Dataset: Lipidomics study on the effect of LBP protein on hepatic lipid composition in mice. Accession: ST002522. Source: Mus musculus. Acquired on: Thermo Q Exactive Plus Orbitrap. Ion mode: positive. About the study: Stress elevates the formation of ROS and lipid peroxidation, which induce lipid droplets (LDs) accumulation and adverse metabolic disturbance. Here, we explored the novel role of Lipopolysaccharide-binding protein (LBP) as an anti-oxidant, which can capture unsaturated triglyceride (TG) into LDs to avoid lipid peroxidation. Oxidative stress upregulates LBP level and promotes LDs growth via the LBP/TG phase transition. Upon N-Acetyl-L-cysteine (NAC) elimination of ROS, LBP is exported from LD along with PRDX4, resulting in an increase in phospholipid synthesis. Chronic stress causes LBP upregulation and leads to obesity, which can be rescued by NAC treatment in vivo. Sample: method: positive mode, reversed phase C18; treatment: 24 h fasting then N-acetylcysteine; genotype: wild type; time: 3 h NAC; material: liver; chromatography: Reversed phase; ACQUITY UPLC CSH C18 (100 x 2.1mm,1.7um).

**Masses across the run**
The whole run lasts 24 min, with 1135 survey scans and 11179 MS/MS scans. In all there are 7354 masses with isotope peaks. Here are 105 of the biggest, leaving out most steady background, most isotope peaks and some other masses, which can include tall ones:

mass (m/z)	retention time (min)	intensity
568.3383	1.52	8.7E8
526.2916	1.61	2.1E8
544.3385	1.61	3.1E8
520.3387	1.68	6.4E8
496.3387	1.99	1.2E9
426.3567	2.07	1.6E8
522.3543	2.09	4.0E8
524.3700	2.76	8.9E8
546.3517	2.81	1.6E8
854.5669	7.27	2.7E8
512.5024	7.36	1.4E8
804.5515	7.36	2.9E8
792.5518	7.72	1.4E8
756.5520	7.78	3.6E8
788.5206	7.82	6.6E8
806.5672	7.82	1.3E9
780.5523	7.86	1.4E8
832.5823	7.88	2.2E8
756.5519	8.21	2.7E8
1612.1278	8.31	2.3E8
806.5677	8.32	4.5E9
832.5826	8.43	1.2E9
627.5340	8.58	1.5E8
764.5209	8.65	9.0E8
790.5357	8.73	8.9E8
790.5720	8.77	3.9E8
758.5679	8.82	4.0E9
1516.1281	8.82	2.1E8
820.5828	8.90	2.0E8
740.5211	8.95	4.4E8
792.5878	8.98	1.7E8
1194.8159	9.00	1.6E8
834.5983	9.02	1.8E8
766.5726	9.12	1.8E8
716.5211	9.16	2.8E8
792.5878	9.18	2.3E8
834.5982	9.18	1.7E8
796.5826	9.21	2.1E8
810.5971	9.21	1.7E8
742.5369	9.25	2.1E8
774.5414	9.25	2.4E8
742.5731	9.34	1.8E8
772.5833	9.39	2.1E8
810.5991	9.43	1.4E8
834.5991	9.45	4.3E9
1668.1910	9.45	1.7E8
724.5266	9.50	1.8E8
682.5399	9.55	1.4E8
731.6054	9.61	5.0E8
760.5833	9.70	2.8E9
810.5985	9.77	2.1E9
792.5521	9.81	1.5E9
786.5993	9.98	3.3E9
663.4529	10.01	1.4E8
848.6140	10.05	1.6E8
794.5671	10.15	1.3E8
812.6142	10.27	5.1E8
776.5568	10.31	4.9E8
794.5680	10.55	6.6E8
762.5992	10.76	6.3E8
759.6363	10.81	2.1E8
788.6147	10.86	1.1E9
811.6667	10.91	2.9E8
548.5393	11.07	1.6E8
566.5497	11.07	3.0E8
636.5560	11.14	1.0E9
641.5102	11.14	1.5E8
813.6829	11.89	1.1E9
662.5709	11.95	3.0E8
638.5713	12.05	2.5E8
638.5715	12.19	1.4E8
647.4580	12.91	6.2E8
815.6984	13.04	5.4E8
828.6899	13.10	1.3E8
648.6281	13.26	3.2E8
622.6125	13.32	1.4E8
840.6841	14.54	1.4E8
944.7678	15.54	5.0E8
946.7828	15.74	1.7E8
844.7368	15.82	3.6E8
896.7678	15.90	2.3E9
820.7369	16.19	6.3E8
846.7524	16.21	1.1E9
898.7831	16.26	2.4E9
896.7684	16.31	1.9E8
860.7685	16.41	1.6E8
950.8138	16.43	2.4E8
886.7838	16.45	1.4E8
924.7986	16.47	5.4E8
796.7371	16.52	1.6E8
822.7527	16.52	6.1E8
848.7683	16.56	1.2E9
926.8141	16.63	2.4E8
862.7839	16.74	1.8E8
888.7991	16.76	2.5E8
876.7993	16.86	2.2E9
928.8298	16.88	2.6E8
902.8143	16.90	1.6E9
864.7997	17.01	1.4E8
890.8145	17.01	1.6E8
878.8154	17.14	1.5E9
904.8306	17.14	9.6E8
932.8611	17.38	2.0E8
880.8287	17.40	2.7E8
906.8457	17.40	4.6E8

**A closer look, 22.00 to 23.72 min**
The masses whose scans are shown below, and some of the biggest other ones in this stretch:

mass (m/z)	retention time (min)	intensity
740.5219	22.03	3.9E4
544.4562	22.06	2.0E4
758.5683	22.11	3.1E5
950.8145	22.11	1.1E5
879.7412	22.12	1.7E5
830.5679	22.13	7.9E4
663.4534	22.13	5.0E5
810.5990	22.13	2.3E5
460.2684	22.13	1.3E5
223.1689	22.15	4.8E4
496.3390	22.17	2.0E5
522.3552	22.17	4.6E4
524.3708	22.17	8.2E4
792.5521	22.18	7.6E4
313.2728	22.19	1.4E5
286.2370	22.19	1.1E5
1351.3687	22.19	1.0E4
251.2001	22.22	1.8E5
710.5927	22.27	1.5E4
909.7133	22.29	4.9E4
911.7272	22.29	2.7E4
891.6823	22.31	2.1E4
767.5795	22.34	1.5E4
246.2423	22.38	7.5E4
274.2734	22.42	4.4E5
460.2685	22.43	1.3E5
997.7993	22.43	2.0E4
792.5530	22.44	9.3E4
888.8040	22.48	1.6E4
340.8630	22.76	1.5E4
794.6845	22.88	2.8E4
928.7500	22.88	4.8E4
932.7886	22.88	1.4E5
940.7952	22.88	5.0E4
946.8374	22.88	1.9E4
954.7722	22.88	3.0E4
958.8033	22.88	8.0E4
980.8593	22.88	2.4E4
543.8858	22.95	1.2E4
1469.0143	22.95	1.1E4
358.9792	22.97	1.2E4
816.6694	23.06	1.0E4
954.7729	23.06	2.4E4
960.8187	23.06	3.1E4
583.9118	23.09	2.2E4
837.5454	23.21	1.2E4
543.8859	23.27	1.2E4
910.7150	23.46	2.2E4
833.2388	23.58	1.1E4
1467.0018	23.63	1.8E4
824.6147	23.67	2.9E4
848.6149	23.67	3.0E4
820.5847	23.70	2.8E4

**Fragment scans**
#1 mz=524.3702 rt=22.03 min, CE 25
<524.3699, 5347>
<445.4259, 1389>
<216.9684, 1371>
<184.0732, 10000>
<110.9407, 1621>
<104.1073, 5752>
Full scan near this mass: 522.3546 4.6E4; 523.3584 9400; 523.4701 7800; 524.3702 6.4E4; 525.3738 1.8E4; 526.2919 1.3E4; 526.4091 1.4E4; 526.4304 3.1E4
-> [M+H]+ of LPC 18:0, C26H54NO7P (rule-based lipid annotation).
Assigned peaks: 104.1073: C5H14NO+; 184.0732: C5H15NO4P+; 524.3699: precursor

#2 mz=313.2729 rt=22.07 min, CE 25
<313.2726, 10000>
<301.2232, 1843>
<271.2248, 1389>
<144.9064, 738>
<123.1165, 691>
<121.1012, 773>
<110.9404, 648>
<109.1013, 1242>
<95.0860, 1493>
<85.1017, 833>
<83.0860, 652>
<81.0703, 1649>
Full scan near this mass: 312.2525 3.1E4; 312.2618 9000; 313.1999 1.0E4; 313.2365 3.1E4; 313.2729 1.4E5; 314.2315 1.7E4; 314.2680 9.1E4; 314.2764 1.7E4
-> Composition C19H37O3+; not identified further.
Assigned peaks: 81.0703: C6H9+; 83.0860: C6H11+; 85.1017: C6H13+; 95.0860: C7H11+; 109.1013: C8H13+; 121.1012: C9H13+; 123.1165: C9H15+; 313.2726: precursor

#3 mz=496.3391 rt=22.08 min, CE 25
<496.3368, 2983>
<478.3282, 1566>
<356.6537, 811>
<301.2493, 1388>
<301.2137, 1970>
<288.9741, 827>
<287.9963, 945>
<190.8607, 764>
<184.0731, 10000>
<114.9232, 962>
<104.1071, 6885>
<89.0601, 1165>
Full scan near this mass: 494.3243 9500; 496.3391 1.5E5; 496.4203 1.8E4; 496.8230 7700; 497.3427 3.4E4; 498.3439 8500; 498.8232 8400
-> Level 3: LPC 16:0 | C24H50NO7P | [M+H]+.
Assigned peaks: 104.1071: C5H14NO+; 184.0731: C5H15NO4P+; 478.3282: C24H49NO6P+ loss of H2O; 496.3368: precursor

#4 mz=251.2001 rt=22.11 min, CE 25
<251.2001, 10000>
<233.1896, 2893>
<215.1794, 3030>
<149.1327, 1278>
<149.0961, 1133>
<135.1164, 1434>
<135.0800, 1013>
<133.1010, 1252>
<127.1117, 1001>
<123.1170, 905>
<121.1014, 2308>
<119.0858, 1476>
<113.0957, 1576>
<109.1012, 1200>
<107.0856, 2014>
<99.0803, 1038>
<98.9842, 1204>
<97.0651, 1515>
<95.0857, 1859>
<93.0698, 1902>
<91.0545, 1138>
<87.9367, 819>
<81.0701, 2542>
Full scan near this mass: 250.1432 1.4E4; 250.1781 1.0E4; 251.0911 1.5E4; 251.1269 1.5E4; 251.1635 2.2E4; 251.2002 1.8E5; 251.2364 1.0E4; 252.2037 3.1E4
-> Composition C16H27O2+; not identified further.
Assigned peaks: 81.0701: C6H9+; 91.0545: C7H7+; 93.0698: C7H9+; 95.0857: C7H11+; 97.0651: C6H9O+; 99.0803: C6H11O+; 107.0856: C8H11+; 109.1012: C8H13+; 113.0957: C7H13O+; 119.0858: C9H11+; 121.1014: C9H13+; 123.1170: C9H15+; 127.1117: C8H15O+; 133.1010: C10H13+; 135.0800: C9H11O+; 135.1164: C10H15+; 149.0961: C10H13O+; 149.1327: C11H17+; 215.1794: C16H23+ loss of 2 H2O; 233.1896: C16H25O+ loss of H2O; 251.2001: precursor

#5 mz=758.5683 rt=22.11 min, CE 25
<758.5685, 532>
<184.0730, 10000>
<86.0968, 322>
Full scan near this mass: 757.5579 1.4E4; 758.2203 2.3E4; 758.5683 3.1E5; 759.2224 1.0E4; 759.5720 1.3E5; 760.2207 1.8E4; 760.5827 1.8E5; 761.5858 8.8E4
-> [M+H]+ of PC 34:2, C42H80NO8P.
Assigned peaks: 184.0730: C5H15NO4P+; 758.5685: precursor

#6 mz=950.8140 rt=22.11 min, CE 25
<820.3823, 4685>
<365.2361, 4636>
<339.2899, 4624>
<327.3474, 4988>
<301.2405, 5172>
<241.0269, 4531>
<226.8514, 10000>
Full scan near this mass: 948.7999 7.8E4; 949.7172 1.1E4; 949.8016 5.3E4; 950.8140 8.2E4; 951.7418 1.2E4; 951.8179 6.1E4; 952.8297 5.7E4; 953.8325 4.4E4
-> Tentative composition C61H108NO6+.

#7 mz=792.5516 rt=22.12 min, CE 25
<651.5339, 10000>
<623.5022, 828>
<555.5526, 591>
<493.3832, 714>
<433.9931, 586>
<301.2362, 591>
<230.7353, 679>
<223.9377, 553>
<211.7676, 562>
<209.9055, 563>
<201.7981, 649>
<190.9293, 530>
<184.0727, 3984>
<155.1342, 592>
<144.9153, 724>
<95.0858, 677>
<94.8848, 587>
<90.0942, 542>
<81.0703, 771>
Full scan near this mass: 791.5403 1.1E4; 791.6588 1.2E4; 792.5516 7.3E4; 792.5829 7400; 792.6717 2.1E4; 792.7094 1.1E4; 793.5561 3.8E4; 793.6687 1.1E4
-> Composition C45H79NO8P+; not identified further.

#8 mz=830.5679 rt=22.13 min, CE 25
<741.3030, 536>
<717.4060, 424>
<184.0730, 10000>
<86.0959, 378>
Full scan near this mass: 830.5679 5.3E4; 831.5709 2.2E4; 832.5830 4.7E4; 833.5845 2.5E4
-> Composition C48H81NO8P+; not identified further.
Assigned peaks: 184.0730: C5H15NO4P+

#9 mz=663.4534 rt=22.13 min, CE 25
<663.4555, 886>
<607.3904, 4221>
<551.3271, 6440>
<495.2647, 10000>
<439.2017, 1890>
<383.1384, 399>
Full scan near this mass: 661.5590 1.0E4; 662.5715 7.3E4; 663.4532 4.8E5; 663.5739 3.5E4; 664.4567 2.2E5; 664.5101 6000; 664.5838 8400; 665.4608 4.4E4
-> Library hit: Tris(2,4-di-tert-butylphenyl)phosphate; C42H63O4P; [M+H]+; CC(C)(C)c1ccc(OP(=O)(Oc2ccc(C(C)(C)C)cc2C(C)(C)C)Oc2ccc(C(C)(C)C)cc2C(C)(C)C)c(C(C)(C)C)c1.
Assigned peaks: 495.2647: C30H40O4P+; 551.3271: C34H48O4P+; 607.3904: C38H56O4P+ loss of C4H8; 663.4555: precursor

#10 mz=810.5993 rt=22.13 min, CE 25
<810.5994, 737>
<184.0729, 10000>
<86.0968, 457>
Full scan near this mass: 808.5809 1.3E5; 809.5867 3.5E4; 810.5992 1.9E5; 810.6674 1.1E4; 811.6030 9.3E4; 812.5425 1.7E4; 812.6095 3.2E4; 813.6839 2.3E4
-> [M+H]+ of PC 38:4, C46H84NO8P (rule-based lipid annotation).
Assigned peaks: 86.0968: C5H12N+; 184.0729: C5H15NO4P+; 810.5994: precursor

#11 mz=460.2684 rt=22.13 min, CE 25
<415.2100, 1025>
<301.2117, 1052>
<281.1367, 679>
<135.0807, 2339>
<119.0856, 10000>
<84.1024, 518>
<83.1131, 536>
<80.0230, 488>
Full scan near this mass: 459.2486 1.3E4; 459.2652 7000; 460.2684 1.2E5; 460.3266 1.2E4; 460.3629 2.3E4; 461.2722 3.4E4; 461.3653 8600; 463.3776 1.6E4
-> Tentative composition C26H38NO6+. A better scan would help confirm this.
Assigned peaks: 119.0856: C9H11+; 135.0807: C9H11O+

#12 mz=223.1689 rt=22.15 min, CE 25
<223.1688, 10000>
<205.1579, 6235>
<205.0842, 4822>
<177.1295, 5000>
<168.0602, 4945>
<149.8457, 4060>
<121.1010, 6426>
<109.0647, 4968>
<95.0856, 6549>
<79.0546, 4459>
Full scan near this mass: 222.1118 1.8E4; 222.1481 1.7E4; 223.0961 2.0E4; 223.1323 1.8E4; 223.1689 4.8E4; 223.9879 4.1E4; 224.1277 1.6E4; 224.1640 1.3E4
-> Composition C14H23O2+; not identified further.

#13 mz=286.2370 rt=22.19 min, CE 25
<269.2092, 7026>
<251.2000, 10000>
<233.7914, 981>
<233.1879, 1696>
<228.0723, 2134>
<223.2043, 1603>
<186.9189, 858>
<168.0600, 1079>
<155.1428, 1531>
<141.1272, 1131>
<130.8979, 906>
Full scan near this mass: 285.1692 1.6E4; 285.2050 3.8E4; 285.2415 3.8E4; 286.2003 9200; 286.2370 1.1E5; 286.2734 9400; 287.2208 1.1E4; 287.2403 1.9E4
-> Composition C16H32NO3+; not identified further. A better scan would help confirm this.

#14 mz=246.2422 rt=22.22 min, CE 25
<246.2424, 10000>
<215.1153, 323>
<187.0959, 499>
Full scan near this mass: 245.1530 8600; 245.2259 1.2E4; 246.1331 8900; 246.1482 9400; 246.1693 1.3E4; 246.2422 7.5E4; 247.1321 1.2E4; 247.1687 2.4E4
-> Composition C14H32NO2+; not identified further. A better scan would help confirm this.

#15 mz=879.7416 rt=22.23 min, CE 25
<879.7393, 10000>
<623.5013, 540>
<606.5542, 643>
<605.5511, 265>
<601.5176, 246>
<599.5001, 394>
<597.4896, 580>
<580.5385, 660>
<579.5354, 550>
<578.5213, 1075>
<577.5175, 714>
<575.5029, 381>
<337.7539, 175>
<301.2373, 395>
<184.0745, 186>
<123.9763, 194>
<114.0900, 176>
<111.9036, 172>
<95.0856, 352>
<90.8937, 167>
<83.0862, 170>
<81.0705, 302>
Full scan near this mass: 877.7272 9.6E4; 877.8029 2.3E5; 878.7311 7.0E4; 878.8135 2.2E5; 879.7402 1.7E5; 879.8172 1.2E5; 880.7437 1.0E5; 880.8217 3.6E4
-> Composition C55H100NaO6+; not identified further. Class: Glycerolipids. A better scan would help confirm this.
Assigned peaks: 81.0705: C6H9+; 83.0862: C6H11+; 95.0856: C7H11+; 301.2373: C17H33O4+; 597.4896: C39H65O4+; 599.5001: C37H68NaO4+; 623.5013: C39H68NaO4+; 879.7393: precursor

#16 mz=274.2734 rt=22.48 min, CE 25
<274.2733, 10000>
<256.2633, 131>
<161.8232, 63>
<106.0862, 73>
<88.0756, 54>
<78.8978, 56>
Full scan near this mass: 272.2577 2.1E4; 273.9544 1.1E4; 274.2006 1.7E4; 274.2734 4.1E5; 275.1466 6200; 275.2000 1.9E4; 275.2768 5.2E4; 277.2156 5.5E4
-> Tentatively Lauryldiethanolamine, CCCCCCCCCCCCN(CCO)CCO or a related isomer (C16H35NO2, [M+H]+).
Assigned peaks: 88.0756: C4H10NO+; 106.0862: C4H12NO2+; 256.2633: C16H34NO+ loss of H2O; 274.2733: precursor

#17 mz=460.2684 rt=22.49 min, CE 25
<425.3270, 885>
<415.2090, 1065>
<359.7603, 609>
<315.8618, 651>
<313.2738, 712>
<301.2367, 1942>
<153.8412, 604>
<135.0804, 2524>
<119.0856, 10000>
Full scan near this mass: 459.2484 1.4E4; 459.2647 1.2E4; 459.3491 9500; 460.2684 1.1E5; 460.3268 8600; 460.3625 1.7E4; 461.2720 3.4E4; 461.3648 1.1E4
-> Ranked ion formulas (unconfirmed): C26H38NO6+ 0.55. If C26H38NO6+: fragments: 301.2367 C17H33O4+, 135.0804 C9H11O+, 119.0856 C9H11+.

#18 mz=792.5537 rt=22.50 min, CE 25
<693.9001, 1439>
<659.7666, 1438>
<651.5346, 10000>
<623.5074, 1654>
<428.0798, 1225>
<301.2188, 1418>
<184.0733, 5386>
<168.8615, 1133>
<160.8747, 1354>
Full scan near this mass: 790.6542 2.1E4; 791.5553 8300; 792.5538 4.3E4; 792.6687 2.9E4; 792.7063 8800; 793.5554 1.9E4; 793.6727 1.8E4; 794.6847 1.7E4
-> Tentative composition C45H79NO8P+.

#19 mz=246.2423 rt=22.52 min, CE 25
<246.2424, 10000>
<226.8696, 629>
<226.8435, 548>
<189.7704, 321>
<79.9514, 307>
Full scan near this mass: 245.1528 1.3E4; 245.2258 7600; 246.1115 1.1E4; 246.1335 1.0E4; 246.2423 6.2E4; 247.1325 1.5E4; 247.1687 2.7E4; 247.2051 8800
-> Tentative composition C14H32NO2+.

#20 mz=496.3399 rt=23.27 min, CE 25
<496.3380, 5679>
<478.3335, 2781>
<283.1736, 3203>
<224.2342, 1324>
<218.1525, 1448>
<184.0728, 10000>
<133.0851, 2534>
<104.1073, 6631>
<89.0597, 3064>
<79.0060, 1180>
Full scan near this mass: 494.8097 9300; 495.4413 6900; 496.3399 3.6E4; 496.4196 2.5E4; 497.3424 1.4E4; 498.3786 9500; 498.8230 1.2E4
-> Fragments are those of a lysophosphatidylcholine. Mass fits LPC 16:0, C24H50NO7P, as [M+H]+.
Assigned peaks: 79.0060: C4HNO+•; 104.1073: C5H14NO+; 184.0728: C5H15NO4P+; 496.3380: precursor

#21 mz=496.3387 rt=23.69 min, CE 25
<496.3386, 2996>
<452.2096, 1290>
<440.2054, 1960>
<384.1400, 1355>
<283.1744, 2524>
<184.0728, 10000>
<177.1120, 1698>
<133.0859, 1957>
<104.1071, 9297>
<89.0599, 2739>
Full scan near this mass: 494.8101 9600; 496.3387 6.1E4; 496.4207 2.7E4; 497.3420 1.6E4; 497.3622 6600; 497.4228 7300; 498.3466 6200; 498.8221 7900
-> [M+H]+ of LPC 16:0, C24H50NO7P (rule-based lipid annotation).
Assigned peaks: 104.1071: C5H14NO+; 184.0728: C5H15NO4P+; 496.3386: precursor

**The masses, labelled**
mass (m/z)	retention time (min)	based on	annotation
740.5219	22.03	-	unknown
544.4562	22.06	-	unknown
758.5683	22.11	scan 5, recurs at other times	PC 34:2, C42H80NO8P [M+H]+ (perhaps background, or a peak's tail)
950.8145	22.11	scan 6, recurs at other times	tentatively C61H108NO6+ (perhaps background, or a peak's tail)
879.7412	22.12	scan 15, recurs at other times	probably C55H100NaO6+ (perhaps background, or a peak's tail)
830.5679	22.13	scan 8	C48H81NO8P+
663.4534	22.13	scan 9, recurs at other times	putatively Tris(2,4-di-tert-butylphenyl)phosphate, C42H63O4P [M+H]+, usually a lab contaminant (perhaps background, or a peak's tail)
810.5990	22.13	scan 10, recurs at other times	PC 38:4, C46H84NO8P [M+H]+ (perhaps background, or a peak's tail)
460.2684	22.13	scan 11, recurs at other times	tentatively C26H38NO6+ (perhaps background, or a peak's tail)
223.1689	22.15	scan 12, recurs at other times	probably C14H23O2+ (perhaps background, or a peak's tail)
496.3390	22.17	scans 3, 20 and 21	LPC 16:0, C24H50NO7P [M+H]+
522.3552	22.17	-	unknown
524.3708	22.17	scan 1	LPC 18:0, C26H54NO7P [M+H]+
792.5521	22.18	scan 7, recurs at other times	probably C45H79NO8P+ (perhaps background, or a peak's tail)
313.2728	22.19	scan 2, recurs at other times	C19H37O3+ (perhaps background, or a peak's tail)
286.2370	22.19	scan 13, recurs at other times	probably C16H32NO3+ (perhaps background, or a peak's tail)
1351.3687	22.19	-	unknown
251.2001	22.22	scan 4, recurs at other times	C16H27O2+ (perhaps background, or a peak's tail)
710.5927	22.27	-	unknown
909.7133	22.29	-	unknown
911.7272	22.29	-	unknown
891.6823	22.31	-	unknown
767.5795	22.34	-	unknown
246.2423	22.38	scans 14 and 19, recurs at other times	probably C14H32NO2+ (perhaps background, or a peak's tail)
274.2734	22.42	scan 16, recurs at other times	tentatively Lauryldiethanolamine or an isomer, C16H35NO2 [M+H]+, usually a lab contaminant (perhaps background, or a peak's tail)
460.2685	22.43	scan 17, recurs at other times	unknown (perhaps background, or a peak's tail)
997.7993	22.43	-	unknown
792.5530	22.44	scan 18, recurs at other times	tentatively C45H79NO8P+ (perhaps background, or a peak's tail)
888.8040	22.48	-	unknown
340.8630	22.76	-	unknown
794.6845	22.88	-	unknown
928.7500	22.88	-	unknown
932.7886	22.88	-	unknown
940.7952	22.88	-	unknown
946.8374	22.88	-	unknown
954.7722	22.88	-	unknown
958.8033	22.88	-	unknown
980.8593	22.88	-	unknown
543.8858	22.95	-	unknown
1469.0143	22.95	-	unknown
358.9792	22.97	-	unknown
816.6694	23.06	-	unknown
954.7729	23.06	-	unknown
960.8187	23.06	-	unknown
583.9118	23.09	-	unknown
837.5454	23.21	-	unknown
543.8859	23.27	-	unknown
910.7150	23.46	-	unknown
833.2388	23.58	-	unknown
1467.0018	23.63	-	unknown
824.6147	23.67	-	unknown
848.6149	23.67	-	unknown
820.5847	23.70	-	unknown